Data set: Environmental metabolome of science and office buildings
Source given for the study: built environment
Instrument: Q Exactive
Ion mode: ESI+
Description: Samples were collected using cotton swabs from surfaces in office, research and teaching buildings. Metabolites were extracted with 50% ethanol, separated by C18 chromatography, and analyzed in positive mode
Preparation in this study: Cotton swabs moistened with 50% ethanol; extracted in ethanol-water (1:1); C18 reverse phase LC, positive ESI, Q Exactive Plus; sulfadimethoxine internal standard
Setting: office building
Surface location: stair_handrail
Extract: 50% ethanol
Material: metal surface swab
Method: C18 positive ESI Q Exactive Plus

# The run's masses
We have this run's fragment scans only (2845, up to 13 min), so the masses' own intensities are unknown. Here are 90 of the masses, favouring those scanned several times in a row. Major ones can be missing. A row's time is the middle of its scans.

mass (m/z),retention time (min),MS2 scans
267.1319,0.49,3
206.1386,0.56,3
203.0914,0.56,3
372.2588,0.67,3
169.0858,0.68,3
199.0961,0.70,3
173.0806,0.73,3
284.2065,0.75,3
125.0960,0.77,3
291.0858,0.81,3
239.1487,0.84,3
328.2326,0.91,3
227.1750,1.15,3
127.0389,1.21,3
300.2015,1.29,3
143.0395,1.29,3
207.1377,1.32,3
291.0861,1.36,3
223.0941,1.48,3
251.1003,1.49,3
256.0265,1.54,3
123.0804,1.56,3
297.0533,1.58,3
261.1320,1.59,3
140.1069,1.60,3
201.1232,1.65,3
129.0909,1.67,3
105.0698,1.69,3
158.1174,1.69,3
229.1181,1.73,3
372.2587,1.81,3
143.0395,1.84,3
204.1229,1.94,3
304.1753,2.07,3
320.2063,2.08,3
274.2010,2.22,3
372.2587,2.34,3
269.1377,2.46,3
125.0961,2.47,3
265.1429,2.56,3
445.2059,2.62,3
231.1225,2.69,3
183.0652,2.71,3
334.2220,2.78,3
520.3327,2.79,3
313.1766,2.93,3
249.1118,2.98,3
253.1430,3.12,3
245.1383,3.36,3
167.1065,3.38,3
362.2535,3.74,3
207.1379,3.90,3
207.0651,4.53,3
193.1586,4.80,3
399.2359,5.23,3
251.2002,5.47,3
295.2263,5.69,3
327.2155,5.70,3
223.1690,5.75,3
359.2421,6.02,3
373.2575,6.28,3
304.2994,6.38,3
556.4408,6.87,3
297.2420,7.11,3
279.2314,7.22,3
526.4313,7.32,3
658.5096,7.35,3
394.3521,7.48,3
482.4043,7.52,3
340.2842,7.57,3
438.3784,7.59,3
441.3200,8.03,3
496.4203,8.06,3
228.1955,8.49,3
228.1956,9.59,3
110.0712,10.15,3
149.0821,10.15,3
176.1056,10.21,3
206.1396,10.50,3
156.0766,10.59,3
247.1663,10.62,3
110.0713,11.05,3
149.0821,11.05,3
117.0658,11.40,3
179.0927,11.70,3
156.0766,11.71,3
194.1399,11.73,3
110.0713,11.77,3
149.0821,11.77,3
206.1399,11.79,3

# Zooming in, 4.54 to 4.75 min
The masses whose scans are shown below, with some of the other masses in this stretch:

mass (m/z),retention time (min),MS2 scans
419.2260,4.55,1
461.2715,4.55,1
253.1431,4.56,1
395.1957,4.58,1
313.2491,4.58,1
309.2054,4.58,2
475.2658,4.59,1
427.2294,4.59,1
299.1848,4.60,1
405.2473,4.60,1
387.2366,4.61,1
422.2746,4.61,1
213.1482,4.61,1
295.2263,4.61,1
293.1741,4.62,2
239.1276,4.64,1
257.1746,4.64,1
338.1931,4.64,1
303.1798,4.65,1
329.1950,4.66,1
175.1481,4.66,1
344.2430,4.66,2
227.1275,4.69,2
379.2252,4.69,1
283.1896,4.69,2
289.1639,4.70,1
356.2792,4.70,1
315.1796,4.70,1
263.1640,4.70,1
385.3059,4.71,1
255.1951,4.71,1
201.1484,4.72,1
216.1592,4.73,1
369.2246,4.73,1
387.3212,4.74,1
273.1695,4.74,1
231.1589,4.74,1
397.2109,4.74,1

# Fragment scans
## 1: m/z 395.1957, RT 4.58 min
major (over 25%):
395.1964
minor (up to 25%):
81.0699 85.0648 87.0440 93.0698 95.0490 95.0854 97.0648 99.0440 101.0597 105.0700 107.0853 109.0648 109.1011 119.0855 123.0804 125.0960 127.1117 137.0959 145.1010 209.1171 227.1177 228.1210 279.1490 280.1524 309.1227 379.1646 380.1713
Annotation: Ion C23H27N2O4+, likely [M+H]+ of C23H26N2O4; structure open.
Assigned peaks: 81.0699 C6H9+; 85.0648 C5H9O+; 87.0440 C4H7O2+; 93.0698 C7H9+; 95.0490 C6H7O+; 95.0854 C7H11+; 97.0648 C6H9O+; 99.0440 C5H7O2+; 101.0597 C5H9O2+; 105.0700 C8H9+; 107.0853 C8H11+; 109.0648 C7H9O+; 109.1011 C8H13+; 119.0855 C9H11+; 123.0804 C8H11O+; 125.0960 C8H13O+; 127.1117 C8H15O+; 137.0959 C9H13O+; 145.1010 C11H13+; 209.1171 C12H17O3+; 227.1177 C14H15N2O+; 279.1490 C18H19N2O+; 309.1227 C18H17N2O3+ (C5H10O lost); 379.1646 C22H23N2O4+ (CH4 lost); 380.1713 C22H24N2O4+•; 395.1964 precursor

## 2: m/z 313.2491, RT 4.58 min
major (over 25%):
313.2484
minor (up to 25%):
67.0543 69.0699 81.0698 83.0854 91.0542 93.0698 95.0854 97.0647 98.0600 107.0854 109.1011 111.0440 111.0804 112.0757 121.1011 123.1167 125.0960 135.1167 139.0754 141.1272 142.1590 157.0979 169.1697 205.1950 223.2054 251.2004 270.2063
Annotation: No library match. Tentative formulas, best first: C17H33N2O3+, score 0.67. If right, neutral C17H32N2O3, [M+H]+. Under C17H33N2O3+: fragment formulas: 270.2063 C15H28NO3+, 251.2004 C16H27O2+, 223.2054 C15H27O+, 205.1950 C15H25+, 169.1697 C10H21N2+, 157.0979 C7H13N2O2+, 142.1590 C9H20N+, 141.1272 C9H17O+, 139.0754 C8H11O2+, 135.1167 C10H15+, 125.0960 C8H13O+, 123.1167 C9H15+, 121.1011 C9H13+, 112.0757 C6H10NO+, 111.0804 C7H11O+, 111.0440 C6H7O2+, 109.1011 C8H13+, 107.0854 C8H11+, 98.0600 C5H8NO+, 97.0647 C6H9O+, 95.0854 C7H11+, 93.0698 C7H9+, 91.0542 C7H7+, 83.0854 C6H11+, 81.0698 C6H9+, 69.0699 C5H9+, 67.0543 C5H7+.

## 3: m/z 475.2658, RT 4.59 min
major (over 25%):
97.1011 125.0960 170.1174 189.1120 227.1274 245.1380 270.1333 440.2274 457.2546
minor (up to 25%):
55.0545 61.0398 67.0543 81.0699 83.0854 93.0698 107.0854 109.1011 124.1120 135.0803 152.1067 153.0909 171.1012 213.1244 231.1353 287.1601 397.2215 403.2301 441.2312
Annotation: Ion formula probably C22H39N2O9+.
Assigned peaks: 55.0545 C4H7+; 67.0543 C5H7+; 81.0699 C6H9+; 83.0854 C6H11+; 93.0698 C7H9+; 97.1011 C7H13+; 107.0854 C8H11+; 109.1011 C8H13+; 124.1120 C8H14N+; 125.0960 C8H13O+; 135.0803 C9H11O+; 152.1067 C9H14NO+; 153.0909 C9H13O2+; 170.1174 C9H16NO2+; 171.1012 C9H15O3+; 189.1120 C9H17O4+; 227.1274 C12H19O4+; 245.1380 C12H21O5+; 270.1333 C13H20NO5+; 287.1601 C13H23N2O5+; 397.2215 C21H33O7+ (CH6N2O2 lost); 440.2274 C22H34NO8+ (H2O + NH3 lost); 457.2546 C22H37N2O8+ (H2O lost)

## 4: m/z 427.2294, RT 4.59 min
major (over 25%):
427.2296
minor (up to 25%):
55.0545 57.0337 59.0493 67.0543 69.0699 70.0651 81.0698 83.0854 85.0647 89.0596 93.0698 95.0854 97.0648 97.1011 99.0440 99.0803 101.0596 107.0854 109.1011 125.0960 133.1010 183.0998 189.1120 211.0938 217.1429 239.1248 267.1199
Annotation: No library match. No formula scored well. By mass alone: 133.1010 C10H13+, 125.0960 C8H13O+, 109.1011 C8H13+, 107.0854 C8H11+, 101.0596 C5H9O2+, 99.0803 C6H11O+, 99.0440 C5H7O2+, 97.1011 C7H13+, 97.0648 C6H9O+, 95.0854 C7H11+, 93.0698 C7H9+, 89.0596 C4H9O2+, 85.0647 C5H9O+, 83.0854 C6H11+, 81.0698 C6H9+, 70.0651 C4H8N+, 69.0699 C5H9+, 67.0543 C5H7+, 59.0493 C3H7O+, 57.0337 C3H5O+, 55.0545 C4H7+.

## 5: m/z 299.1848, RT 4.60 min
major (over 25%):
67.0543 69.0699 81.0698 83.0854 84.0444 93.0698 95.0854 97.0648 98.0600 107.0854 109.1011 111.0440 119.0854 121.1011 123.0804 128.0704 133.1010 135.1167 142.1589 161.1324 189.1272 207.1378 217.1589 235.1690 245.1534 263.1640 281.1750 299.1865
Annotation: Ion formula probably C16H27O5+.
Assigned peaks: 67.0543 C5H7+; 69.0699 C5H9+; 81.0698 C6H9+; 83.0854 C6H11+; 93.0698 C7H9+; 95.0854 C7H11+; 97.0648 C6H9O+; 107.0854 C8H11+; 109.1011 C8H13+; 111.0440 C6H7O2+; 119.0854 C9H11+; 121.1011 C9H13+; 123.0804 C8H11O+; 133.1010 C10H13+; 135.1167 C10H15+; 161.1324 C12H17+; 189.1272 C13H17O+; 207.1378 C13H19O2+ (C3H8O3 lost); 217.1589 C15H21O+; 235.1690 C15H23O2+ (CH2O2 + H2O lost); 245.1534 C16H21O2+ (3 H2O lost); 263.1640 C16H23O3+ (2 H2O lost); 281.1750 C16H25O4+ (H2O lost); 299.1865 precursor

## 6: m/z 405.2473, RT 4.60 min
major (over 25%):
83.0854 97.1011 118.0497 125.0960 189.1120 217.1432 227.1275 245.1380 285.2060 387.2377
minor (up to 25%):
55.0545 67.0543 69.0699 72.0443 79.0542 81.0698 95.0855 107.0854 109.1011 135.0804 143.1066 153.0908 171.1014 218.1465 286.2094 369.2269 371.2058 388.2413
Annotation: Ion formula probably C20H37O8+.
Assigned peaks: 55.0545 C4H7+; 67.0543 C5H7+; 69.0699 C5H9+; 79.0542 C6H7+; 81.0698 C6H9+; 83.0854 C6H11+; 95.0855 C7H11+; 97.1011 C7H13+; 107.0854 C8H11+; 109.1011 C8H13+; 125.0960 C8H13O+; 135.0804 C9H11O+; 143.1066 C8H15O2+; 153.0908 C9H13O2+; 171.1014 C9H15O3+; 189.1120 C9H17O4+; 217.1432 C11H21O4+; 227.1275 C12H19O4+; 245.1380 C12H21O5+; 285.2060 C16H29O4+; 369.2269 C20H33O6+ (2 H2O lost); 371.2058 C19H31O7+; 387.2377 C20H35O7+ (H2O lost)

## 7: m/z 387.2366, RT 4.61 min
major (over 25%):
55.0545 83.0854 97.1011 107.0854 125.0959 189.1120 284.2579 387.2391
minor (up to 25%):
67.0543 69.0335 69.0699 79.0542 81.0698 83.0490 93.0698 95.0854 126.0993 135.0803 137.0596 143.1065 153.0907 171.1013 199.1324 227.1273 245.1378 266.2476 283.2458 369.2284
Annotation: Composition C20H35O7+; not identified further.
Assigned peaks: 55.0545 C4H7+; 67.0543 C5H7+; 69.0335 C4H5O+; 69.0699 C5H9+; 79.0542 C6H7+; 81.0698 C6H9+; 83.0490 C5H7O+; 83.0854 C6H11+; 93.0698 C7H9+; 95.0854 C7H11+; 97.1011 C7H13+; 107.0854 C8H11+; 125.0959 C8H13O+; 135.0803 C9H11O+; 137.0596 C8H9O2+; 143.1065 C8H15O2+; 153.0907 C9H13O2+; 171.1013 C9H15O3+; 189.1120 C9H17O4+; 199.1324 C11H19O3+; 227.1273 C12H19O4+; 245.1378 C12H21O5+; 387.2391 precursor

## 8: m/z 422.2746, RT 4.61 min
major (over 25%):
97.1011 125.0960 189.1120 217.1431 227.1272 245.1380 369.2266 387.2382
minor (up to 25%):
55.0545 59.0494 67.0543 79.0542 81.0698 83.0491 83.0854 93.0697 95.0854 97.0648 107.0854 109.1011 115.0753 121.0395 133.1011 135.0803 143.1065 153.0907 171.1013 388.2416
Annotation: Ion formula probably C20H40NO8+.
Assigned peaks: 55.0545 C4H7+; 59.0494 C3H7O+; 67.0543 C5H7+; 79.0542 C6H7+; 81.0698 C6H9+; 83.0491 C5H7O+; 83.0854 C6H11+; 93.0697 C7H9+; 95.0854 C7H11+; 97.0648 C6H9O+; 97.1011 C7H13+; 107.0854 C8H11+; 109.1011 C8H13+; 115.0753 C6H11O2+; 125.0960 C8H13O+; 133.1011 C10H13+; 135.0803 C9H11O+; 143.1065 C8H15O2+; 153.0907 C9H13O2+; 171.1013 C9H15O3+; 189.1120 C9H17O4+; 217.1431 C11H21O4+; 227.1272 C12H19O4+; 245.1380 C12H21O5+; 369.2266 C20H33O6+ (2 H2O + NH3 lost); 387.2382 C20H35O7+ (H2O + NH3 lost)

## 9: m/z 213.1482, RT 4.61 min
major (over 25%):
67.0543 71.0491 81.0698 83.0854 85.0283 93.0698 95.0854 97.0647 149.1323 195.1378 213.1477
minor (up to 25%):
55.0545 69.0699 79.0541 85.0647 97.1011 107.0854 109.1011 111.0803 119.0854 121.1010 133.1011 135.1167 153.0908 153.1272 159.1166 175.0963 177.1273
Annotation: Composition C12H21O3+; not identified further.
Assigned peaks: 55.0545 C4H7+; 67.0543 C5H7+; 69.0699 C5H9+; 71.0491 C4H7O+; 79.0541 C6H7+; 81.0698 C6H9+; 83.0854 C6H11+; 85.0283 C4H5O2+; 85.0647 C5H9O+; 93.0698 C7H9+; 95.0854 C7H11+; 97.0647 C6H9O+; 97.1011 C7H13+; 107.0854 C8H11+; 109.1011 C8H13+; 111.0803 C7H11O+; 119.0854 C9H11+; 121.1010 C9H13+ (C3H8O3 lost); 133.1011 C10H13+; 135.1167 C10H15+ (C2H6O3 lost); 149.1323 C11H17+ (CH2O2 + H2O lost); 153.0908 C9H13O2+ (C3H8O lost); 153.1272 C10H17O+ (C2H4O2 lost); 159.1166 C12H15+ (3 H2O lost); 177.1273 C12H17O+ (2 H2O lost); 195.1378 C12H19O2+ (H2O lost); 213.1477 precursor

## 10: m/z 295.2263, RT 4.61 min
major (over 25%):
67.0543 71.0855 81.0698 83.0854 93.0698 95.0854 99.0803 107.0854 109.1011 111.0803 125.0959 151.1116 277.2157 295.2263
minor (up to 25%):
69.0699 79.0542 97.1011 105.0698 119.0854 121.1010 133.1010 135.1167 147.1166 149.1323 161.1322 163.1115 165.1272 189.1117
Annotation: Composition C18H31O3+; not identified further.
Assigned peaks: 67.0543 C5H7+; 69.0699 C5H9+; 71.0855 C5H11+; 79.0542 C6H7+; 81.0698 C6H9+; 83.0854 C6H11+; 93.0698 C7H9+; 95.0854 C7H11+; 97.1011 C7H13+; 99.0803 C6H11O+; 105.0698 C8H9+; 107.0854 C8H11+; 109.1011 C8H13+; 111.0803 C7H11O+; 119.0854 C9H11+; 121.1010 C9H13+; 125.0959 C8H13O+; 133.1010 C10H13+; 135.1167 C10H15+; 147.1166 C11H15+; 149.1323 C11H17+; 151.1116 C10H15O+; 161.1322 C12H17+; 163.1115 C11H15O+; 165.1272 C11H17O+; 277.2157 C18H29O2+ (H2O lost); 295.2263 precursor

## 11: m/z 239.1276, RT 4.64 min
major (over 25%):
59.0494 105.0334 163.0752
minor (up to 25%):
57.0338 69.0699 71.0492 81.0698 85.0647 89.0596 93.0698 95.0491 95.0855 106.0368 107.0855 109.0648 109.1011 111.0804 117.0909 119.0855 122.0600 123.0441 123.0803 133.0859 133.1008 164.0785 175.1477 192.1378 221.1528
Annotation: Composition C13H19O4+; not identified further.
Assigned peaks: 57.0338 C3H5O+; 59.0494 C3H7O+; 81.0698 C6H9+; 89.0596 C4H9O2+; 95.0855 C7H11+; 105.0334 C7H5O+; 117.0909 C6H13O2+; 123.0803 C8H11O+; 163.0752 C10H11O2+ (C3H8O2 lost)

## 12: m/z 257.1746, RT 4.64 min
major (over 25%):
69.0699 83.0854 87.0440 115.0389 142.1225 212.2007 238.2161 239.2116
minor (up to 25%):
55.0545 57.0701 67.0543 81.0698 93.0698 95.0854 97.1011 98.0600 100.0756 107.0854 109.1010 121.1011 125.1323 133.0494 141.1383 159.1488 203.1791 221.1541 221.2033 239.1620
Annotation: Composition C14H25O4+; not identified further.
Assigned peaks: 55.0545 C4H7+; 57.0701 C4H9+; 67.0543 C5H7+; 69.0699 C5H9+; 81.0698 C6H9+; 83.0854 C6H11+; 87.0440 C4H7O2+; 93.0698 C7H9+; 95.0854 C7H11+; 97.1011 C7H13+; 107.0854 C8H11+; 109.1010 C8H13+; 115.0389 C5H7O3+; 121.1011 C9H13+; 125.1323 C9H17+; 133.0494 C5H9O4+; 221.1541 C14H21O2+ (2 H2O lost)

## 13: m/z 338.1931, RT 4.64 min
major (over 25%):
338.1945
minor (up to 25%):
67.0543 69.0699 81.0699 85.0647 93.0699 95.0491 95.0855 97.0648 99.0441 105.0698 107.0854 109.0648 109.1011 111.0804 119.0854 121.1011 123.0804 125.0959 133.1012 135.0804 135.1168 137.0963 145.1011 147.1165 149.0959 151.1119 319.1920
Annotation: Ion formula probably C16H29NNaO5+. This ion alone may not settle the call.
Assigned peaks: 67.0543 C5H7+; 69.0699 C5H9+; 81.0699 C6H9+; 85.0647 C5H9O+; 93.0699 C7H9+; 95.0491 C6H7O+; 95.0855 C7H11+; 97.0648 C6H9O+; 99.0441 C5H7O2+; 105.0698 C8H9+; 107.0854 C8H11+; 109.0648 C7H9O+; 109.1011 C8H13+; 111.0804 C7H11O+; 119.0854 C9H11+; 121.1011 C9H13+; 123.0804 C8H11O+; 125.0959 C8H13O+; 133.1012 C10H13+; 135.0804 C9H11O+; 135.1168 C10H15+; 137.0963 C9H13O+; 145.1011 C11H13+; 147.1165 C11H15+; 149.0959 C10H13O+; 151.1119 C10H15O+; 338.1945 precursor

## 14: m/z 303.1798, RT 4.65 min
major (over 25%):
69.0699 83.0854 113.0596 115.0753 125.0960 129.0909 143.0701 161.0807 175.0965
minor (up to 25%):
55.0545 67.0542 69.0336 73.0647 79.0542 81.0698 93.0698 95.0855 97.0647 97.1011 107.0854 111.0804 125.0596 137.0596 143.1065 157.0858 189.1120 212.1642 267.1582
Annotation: Ion C15H27O6+, likely [M+H]+ of C15H26O6; structure open.
Assigned peaks: 55.0545 C4H7+; 67.0542 C5H7+; 69.0336 C4H5O+; 69.0699 C5H9+; 73.0647 C4H9O+; 79.0542 C6H7+; 81.0698 C6H9+; 83.0854 C6H11+; 93.0698 C7H9+; 95.0855 C7H11+; 97.0647 C6H9O+; 97.1011 C7H13+; 107.0854 C8H11+; 111.0804 C7H11O+; 113.0596 C6H9O2+; 115.0753 C6H11O2+; 125.0596 C7H9O2+; 125.0960 C8H13O+; 129.0909 C7H13O2+; 137.0596 C8H9O2+; 143.0701 C7H11O3+; 143.1065 C8H15O2+; 157.0858 C8H13O3+; 161.0807 C7H13O4+; 175.0965 C8H15O4+; 189.1120 C9H17O4+; 267.1582 C15H23O4+ (2 H2O lost)

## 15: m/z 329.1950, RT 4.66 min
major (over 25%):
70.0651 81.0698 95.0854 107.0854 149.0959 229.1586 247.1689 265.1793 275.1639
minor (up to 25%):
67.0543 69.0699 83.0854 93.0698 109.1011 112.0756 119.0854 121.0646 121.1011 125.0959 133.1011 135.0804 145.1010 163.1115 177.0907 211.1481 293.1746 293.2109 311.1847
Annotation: Level 4: C17H29O6+.
Assigned peaks: 67.0543 C5H7+; 69.0699 C5H9+; 81.0698 C6H9+; 83.0854 C6H11+; 93.0698 C7H9+; 95.0854 C7H11+; 107.0854 C8H11+; 109.1011 C8H13+; 119.0854 C9H11+; 121.0646 C8H9O+; 121.1011 C9H13+; 125.0959 C8H13O+; 133.1011 C10H13+; 135.0804 C9H11O+; 145.1010 C11H13+; 149.0959 C10H13O+; 163.1115 C11H15O+; 177.0907 C11H13O2+; 211.1481 C16H19+; 229.1586 C16H21O+; 247.1689 C16H23O2+; 265.1793 C16H25O3+ (CH2O2 + H2O lost); 275.1639 C17H23O3+ (3 H2O lost); 293.1746 C17H25O4+ (2 H2O lost); 311.1847 C17H27O5+ (H2O lost)

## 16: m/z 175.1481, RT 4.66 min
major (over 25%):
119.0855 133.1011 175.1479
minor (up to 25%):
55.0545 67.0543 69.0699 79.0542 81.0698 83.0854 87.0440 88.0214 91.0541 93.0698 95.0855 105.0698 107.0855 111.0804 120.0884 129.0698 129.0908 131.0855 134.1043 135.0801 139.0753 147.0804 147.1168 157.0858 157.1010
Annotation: Composition C13H19+; not identified further.
Assigned peaks: 55.0545 C4H7+; 67.0543 C5H7+; 69.0699 C5H9+; 81.0698 C6H9+ (C7H10 lost); 83.0854 C6H11+ (C7H8 lost); 91.0541 C7H7+ (C6H12 lost); 93.0698 C7H9+ (C6H10 lost); 95.0855 C7H11+ (C6H8 lost); 105.0698 C8H9+ (C5H10 lost); 107.0855 C8H11+ (C5H8 lost); 119.0855 C9H11+ (C4H8 lost); 131.0855 C10H11+ (C3H8 lost); 133.1011 C10H13+ (C3H6 lost); 147.1168 C11H15+ (C2H4 lost); 175.1479 precursor

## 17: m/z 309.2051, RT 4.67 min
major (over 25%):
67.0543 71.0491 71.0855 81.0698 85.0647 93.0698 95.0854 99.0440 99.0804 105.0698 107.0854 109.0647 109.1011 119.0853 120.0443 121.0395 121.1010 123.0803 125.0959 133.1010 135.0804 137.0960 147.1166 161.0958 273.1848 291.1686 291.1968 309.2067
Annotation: Composition C18H29O4+; not identified further.
Assigned peaks: 67.0543 C5H7+; 71.0491 C4H7O+; 71.0855 C5H11+; 81.0698 C6H9+; 85.0647 C5H9O+; 93.0698 C7H9+; 95.0854 C7H11+; 99.0440 C5H7O2+; 99.0804 C6H11O+; 105.0698 C8H9+; 107.0854 C8H11+; 109.0647 C7H9O+; 109.1011 C8H13+; 119.0853 C9H11+; 121.1010 C9H13+; 123.0803 C8H11O+; 125.0959 C8H13O+; 133.1010 C10H13+; 135.0804 C9H11O+; 137.0960 C9H13O+; 147.1166 C11H15+; 161.0958 C11H13O+; 273.1848 C18H25O2+ (2 H2O lost); 309.2067 precursor

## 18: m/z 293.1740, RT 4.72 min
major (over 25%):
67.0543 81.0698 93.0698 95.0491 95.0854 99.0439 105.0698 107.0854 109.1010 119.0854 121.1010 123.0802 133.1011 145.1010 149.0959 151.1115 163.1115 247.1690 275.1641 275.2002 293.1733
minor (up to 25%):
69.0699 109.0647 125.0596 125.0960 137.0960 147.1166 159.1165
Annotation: Composition C17H25O4+; not identified further. Possibly formed in the source.
Assigned peaks: 67.0543 C5H7+; 69.0699 C5H9+; 81.0698 C6H9+; 93.0698 C7H9+; 95.0491 C6H7O+; 95.0854 C7H11+; 99.0439 C5H7O2+; 105.0698 C8H9+; 107.0854 C8H11+; 109.0647 C7H9O+; 109.1010 C8H13+; 119.0854 C9H11+; 121.1010 C9H13+; 123.0802 C8H11O+; 125.0596 C7H9O2+; 125.0960 C8H13O+; 133.1011 C10H13+; 137.0960 C9H13O+; 145.1010 C11H13+; 147.1166 C11H15+; 149.0959 C10H13O+; 151.1115 C10H15O+; 159.1165 C12H15+; 163.1115 C11H15O+; 247.1690 C16H23O2+ (CH2O2 lost); 275.1641 C17H23O3+ (H2O lost); 293.1733 precursor

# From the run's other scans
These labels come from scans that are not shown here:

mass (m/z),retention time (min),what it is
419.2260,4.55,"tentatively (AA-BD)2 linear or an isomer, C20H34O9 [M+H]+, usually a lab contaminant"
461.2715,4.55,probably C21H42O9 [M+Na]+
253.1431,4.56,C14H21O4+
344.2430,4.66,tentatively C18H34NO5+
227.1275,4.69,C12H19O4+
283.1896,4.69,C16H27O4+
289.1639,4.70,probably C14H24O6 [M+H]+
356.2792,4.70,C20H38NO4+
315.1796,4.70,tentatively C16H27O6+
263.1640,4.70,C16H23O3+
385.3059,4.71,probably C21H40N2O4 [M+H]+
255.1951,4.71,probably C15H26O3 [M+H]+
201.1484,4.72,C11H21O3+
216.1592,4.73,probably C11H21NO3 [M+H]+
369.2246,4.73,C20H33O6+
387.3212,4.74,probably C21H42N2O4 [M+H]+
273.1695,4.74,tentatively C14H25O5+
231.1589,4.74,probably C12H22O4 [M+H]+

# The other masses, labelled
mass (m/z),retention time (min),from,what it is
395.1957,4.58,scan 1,probably C23H26N2O4 [M+H]+
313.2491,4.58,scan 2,unknown
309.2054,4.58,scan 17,C18H29O4+
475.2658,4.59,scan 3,tentatively C22H39N2O9+
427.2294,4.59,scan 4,unknown
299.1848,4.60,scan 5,tentatively C16H27O5+
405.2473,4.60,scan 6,tentatively C20H37O8+
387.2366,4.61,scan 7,C20H35O7+
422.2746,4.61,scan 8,tentatively C20H40NO8+
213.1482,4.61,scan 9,C12H21O3+
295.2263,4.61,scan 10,C18H31O3+
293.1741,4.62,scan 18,C17H25O4+
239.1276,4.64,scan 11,C13H19O4+
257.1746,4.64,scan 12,C14H25O4+
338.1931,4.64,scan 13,tentatively C16H29NNaO5+
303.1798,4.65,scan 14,probably C15H26O6 [M+H]+
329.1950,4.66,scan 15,C17H29O6+
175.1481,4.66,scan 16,C13H19+
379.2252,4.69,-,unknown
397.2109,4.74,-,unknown